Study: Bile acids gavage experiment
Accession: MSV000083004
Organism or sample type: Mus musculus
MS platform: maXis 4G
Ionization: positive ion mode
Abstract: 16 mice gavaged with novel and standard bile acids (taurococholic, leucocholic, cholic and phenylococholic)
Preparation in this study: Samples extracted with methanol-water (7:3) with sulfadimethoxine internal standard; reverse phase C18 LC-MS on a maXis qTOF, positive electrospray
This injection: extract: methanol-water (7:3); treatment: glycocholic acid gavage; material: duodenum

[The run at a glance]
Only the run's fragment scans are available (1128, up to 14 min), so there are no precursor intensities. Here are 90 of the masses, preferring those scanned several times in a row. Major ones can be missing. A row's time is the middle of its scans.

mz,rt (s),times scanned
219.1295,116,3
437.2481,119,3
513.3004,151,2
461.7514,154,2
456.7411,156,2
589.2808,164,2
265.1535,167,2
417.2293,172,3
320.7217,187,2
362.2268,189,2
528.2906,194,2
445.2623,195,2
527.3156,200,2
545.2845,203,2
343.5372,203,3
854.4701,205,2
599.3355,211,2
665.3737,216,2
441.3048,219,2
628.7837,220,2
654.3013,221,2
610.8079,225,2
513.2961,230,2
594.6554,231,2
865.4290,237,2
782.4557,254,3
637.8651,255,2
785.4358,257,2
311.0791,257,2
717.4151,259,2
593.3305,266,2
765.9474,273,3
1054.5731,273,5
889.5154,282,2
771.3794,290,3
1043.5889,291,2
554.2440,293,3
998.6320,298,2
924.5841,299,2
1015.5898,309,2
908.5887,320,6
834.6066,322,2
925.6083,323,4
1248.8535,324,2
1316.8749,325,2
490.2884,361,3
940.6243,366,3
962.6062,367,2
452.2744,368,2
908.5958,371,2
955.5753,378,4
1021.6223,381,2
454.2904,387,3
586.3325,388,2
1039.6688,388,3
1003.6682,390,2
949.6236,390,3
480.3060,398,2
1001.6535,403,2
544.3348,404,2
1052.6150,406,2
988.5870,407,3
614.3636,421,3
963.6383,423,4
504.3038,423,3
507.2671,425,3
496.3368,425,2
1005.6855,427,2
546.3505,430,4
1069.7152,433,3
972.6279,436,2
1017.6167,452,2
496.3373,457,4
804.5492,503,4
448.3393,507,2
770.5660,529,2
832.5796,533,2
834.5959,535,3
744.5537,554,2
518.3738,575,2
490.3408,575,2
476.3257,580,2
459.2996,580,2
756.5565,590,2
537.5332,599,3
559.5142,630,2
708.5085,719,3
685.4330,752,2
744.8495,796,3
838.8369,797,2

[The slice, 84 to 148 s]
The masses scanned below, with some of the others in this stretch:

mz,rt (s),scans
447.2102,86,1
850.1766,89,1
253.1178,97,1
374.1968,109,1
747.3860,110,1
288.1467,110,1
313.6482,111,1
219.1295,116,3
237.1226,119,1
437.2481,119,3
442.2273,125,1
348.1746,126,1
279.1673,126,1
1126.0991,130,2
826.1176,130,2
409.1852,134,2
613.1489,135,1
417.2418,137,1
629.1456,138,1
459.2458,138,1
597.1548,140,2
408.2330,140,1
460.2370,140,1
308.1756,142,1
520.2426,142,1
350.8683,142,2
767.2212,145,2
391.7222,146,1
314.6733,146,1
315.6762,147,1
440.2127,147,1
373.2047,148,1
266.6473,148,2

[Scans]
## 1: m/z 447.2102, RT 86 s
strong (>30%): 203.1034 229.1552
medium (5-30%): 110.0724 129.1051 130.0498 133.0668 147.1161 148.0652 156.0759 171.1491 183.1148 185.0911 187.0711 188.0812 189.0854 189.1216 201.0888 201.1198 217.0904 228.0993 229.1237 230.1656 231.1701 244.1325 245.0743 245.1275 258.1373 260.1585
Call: By mass alone: 130.0498 C5H8NO3+. No confident formula. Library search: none.

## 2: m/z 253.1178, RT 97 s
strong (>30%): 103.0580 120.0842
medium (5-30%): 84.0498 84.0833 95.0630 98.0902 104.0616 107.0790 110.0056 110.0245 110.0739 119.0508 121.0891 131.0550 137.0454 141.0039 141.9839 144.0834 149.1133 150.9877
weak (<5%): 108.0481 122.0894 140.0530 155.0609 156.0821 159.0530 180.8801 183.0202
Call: Best ion formula, uncertain: C12H17N2O4+. A better scan would help confirm this. Much of the strong signal is not assigned to this ion.

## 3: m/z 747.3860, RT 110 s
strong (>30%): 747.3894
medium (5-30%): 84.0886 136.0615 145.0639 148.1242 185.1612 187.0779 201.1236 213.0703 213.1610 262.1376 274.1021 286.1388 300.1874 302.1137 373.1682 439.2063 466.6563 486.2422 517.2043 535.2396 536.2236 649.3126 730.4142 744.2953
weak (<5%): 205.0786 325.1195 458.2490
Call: Likely formula C31H54N8O13 ([M+H]+, ion C31H55N8O13+). A better scan would help confirm this.
Candidates for C31H54N8O13 [M+H]+, with the chance of each:
  CC(C)CC(NC(=O)C(N)C(C)C)C(=O)NC(CO)C(=O)NCC(=O)NC(CCC(=O)O)C(=O)NC(CC(=O)O)C(=O)NC(CCCCN)C(=O)O (0.28)
  CCC(C)C(NC(=O)C(N)C(C)C)C(=O)NC(CO)C(=O)NCC(=O)NC(CCC(=O)O)C(=O)NC(CC(=O)O)C(=O)NC(CCCCN)C(=O)O (in silico) (0.06)
  CC(C)CC(NC(=O)C(N)C(C)C)C(=O)NC(CO)C(=O)NC(C)C(=O)NC(CC(=O)O)C(=O)NC(CC(=O)O)C(=O)NC(CCCCN)C(=O)O (0.03)
  none of these (0.63)

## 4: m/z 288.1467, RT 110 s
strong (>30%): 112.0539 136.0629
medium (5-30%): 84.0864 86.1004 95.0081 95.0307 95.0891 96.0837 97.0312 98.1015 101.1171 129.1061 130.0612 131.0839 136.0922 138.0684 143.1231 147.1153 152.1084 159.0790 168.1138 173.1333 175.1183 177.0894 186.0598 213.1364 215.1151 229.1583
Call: By mass alone: 168.1138 C8H14N3O+. No confident formula. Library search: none.

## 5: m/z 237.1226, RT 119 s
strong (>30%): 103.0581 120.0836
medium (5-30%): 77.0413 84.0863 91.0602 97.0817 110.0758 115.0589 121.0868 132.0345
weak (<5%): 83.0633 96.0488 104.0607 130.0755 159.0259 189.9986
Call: Likely formula C12H16N2O3 ([M+H]+, ion C12H17N2O3+). Much of the strong signal is not assigned to this ion.

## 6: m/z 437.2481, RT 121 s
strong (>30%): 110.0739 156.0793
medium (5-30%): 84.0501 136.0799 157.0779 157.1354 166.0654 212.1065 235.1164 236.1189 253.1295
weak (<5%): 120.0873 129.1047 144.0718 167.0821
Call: Best ion formula, uncertain: C20H33N6O5+. A better scan would help confirm this.

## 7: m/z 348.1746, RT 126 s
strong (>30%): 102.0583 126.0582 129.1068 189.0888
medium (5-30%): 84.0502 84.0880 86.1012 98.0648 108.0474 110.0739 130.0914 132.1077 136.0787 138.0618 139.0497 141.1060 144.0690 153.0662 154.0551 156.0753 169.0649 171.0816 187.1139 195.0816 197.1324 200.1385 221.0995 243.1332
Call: Composition C14H26N3O7+; not identified further. A better scan would help confirm this. Much of the strong signal is not assigned to this ion.

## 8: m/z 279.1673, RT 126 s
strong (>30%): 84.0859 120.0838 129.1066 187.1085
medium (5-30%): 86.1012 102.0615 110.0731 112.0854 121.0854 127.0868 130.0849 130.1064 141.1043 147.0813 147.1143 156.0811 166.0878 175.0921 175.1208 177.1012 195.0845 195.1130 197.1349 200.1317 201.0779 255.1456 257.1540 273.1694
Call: By mass alone: 127.0868 C6H11N2O+. No confident formula. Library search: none.

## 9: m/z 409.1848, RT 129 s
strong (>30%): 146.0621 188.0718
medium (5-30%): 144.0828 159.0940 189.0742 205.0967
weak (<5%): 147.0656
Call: Likely formula C22H24N4O4 ([M+H]+, ion C22H25N4O4+). A better scan would help confirm this.

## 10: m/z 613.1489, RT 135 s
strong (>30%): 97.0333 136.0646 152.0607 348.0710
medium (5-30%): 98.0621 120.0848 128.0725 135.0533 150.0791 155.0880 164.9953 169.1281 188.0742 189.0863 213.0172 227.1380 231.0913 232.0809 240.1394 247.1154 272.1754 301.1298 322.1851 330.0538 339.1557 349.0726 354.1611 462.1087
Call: Likely formula C20H25N10O11P ([M+H]+, ion C20H26N10O11P+). Class: Purine nucleotides.
Candidates for C20H25N10O11P [M+H]+, with the chance of each:
  Nc1nc2c(ncn2C2OC(COP(=O)(O)OC3C(CO)OC(n4cnc5c(N)ncnc54)C3O)C(O)C2O)c(=O)[nH]1 (0.21)
  Nc1nc2c(ncn2C2OC(CO)C(OP(=O)(O)OCC3OC(n4cnc5c(N)ncnc54)C(O)C3O)C2O)c(=O)[nH]1 (0.18)
  Nc1nc2c(ncn2C2OC(CO)C(O)C2OP(=O)(O)OCC2OC(n3cnc4c(N)ncnc43)C(O)C2O)c(=O)[nH]1 (0.13)
  COC1OC(n2cnc3c(N)ncnc32)C(O)C1OP(=O)(O)OCC1OC(n2cnc3c(=O)[nH]c(N)nc32)C(O)C1O (0.03)
  none of these (0.45)

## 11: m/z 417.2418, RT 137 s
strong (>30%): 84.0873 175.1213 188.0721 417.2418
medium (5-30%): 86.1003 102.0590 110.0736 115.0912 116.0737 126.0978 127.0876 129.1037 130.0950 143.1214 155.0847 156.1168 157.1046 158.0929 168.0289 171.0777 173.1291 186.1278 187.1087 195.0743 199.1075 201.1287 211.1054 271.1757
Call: Likely formula C17H32N6O6 ([M+H]+, ion C17H33N6O6+). A better scan would help confirm this.
Candidates for C17H32N6O6 [M+H]+, with the chance of each:
  CC(C)CC(NC(=O)CCC(N)C(=O)O)C(=O)NC(CCCN=C(N)N)C(=O)O (0.16)
  glutamylleucylarginine, CC(C)CC(NC(=O)C(N)CCC(=O)O)C(=O)NC(CCCN=C(N)N)C(=O)O (0.04)
  none of these (0.80)

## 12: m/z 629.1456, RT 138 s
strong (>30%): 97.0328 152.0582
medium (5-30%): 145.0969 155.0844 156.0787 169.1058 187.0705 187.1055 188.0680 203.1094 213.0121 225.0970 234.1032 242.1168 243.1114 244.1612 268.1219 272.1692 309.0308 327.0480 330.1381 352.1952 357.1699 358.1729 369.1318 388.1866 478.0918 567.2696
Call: Best ion formula, uncertain: C20H26N10O12P+. A better scan would help confirm this.
Candidates for C20H25N10O12P [M+H]+, with the chance of each:
  Nc1nc2c(ncn2C2OC(COP(=O)(O)OC3C(CO)OC(n4cnc5c(=O)[nH]c(N)nc54)C3O)C(O)C2O)c(=O)[nH]1 (0.22)
  Nc1nc2c(ncn2C2OC(COP(=O)(O)OC3C(O)C(CO)OC3n3cnc4c(=O)[nH]c(N)nc43)C(O)C2O)c(=O)[nH]1 (0.06)
  Nc1nc2c(ncn2C2OC(COP(=O)(O)OCC3OC(n4cnc5c(=O)[nH]c(N)nc54)C(O)C3O)C(O)C2O)c(=O)[nH]1 (0.03)
  Nc1nc2c(ncn2C2OC(C(O)P(=O)(O)OC3C(CO)OC(n4cnc5c(=O)[nH]c(N)nc54)C3O)C(O)C2O)c(=O)[nH]1 (0.03)
  none of these (0.66)

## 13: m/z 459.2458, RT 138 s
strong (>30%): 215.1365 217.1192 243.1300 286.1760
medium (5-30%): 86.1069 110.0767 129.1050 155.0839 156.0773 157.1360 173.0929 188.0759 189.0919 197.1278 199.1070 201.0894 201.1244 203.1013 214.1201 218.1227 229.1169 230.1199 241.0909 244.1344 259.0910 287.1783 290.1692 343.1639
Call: By mass alone: 173.0929 C7H13N2O3+, 156.0773 C6H10N3O2+. No confident formula. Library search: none.

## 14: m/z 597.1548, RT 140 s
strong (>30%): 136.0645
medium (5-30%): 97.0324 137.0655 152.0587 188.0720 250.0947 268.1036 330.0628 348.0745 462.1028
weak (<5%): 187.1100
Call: [M+H]+ of C20H25N10O10P; a weak lead is Nc1ncnc2c1ncn2C1OC(COP(=O)(O)OC2C(CO)OC(n3cnc4c(N)ncnc43)C2O)C(O)C1O or something close to it. Class: Purine nucleotides.
Candidates for C20H25N10O10P [M+H]+, with the chance of each:
  Nc1ncnc2c1ncn2C1OC(COP(=O)(O)OC2C(CO)OC(n3cnc4c(N)ncnc43)C2O)C(O)C1O (0.32)
  Nc1ncnc2c1ncn2C1OC(COP(=O)(O)OC2C(O)C(CO)OC2n2cnc3c(N)ncnc32)C(O)C1O (0.10)
  Nc1ncnc2c1ncn2C1OC(COP(=O)(O)OCC2OC(n3cnc4c(N)ncnc43)C(O)C2O)C(O)C1O (0.04)
  COC1OC(n2cnc3c(N)ncnc32)C(O)C1OP(=O)(O)OCC1OC(n2cnc3c(N)ncnc32)C(O)C1O (0.04)
  none of these (0.50)

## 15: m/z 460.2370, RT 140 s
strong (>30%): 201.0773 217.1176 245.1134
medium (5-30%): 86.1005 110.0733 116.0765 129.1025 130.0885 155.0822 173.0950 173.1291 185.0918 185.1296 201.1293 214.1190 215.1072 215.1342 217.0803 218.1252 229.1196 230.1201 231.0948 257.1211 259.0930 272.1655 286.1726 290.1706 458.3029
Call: By mass alone: 173.1291 C8H17N2O2+, 155.0822 C7H11N2O2+, 129.1025 C6H13N2O+. No confident formula. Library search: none.

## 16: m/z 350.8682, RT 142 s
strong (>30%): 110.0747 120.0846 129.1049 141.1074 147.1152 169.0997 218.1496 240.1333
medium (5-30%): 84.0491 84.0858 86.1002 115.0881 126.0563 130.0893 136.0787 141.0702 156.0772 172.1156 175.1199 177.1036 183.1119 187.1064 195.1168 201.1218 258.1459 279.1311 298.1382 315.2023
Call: By mass alone: 141.0702 C11H9+. No confident formula. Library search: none.

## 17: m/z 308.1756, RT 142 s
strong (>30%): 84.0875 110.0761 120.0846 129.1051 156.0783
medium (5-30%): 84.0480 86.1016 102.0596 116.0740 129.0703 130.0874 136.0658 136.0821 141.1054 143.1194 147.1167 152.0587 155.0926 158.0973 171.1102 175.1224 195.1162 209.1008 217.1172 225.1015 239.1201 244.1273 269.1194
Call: By mass alone: 158.0973 C11H12N+, 129.0703 C10H9+. No confident formula. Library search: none.

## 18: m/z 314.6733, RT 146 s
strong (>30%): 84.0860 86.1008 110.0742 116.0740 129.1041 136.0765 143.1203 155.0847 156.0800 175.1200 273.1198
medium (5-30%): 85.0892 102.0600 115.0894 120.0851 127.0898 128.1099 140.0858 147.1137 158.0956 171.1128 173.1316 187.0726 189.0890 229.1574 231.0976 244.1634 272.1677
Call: No confident formula. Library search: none.

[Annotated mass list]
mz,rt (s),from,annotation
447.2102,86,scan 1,unlabelled
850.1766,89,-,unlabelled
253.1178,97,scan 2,tentatively C12H17N2O4+ (the spectrum may be mixed)
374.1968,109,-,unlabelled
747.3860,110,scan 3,probably C31H54N8O13 [M+H]+
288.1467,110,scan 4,unlabelled
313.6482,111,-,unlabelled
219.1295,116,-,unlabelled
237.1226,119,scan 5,probably C12H16N2O3 [M+H]+ (the spectrum may be mixed)
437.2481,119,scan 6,tentatively C20H33N6O5+
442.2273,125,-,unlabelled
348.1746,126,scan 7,probably C14H26N3O7+ (the spectrum may be mixed)
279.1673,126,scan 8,unlabelled
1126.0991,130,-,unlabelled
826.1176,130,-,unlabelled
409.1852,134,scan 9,probably C22H24N4O4 [M+H]+
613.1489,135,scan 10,probably C20H25N10O11P [M+H]+
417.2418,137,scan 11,probably C17H32N6O6 [M+H]+
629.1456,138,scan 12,tentatively C20H26N10O12P+
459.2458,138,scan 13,unlabelled
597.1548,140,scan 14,"tentatively Nc1ncnc2c1ncn2C1OC(COP(=O)(O)OC2C(CO)OC(n3cnc4c(N)ncnc43)C2O)C(O)C1O or an isomer, C20H25N10O10P [M+H]+"
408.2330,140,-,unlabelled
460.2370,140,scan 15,unlabelled
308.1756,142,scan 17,unlabelled
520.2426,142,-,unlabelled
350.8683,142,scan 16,unlabelled
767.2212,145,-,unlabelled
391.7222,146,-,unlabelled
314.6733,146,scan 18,unlabelled
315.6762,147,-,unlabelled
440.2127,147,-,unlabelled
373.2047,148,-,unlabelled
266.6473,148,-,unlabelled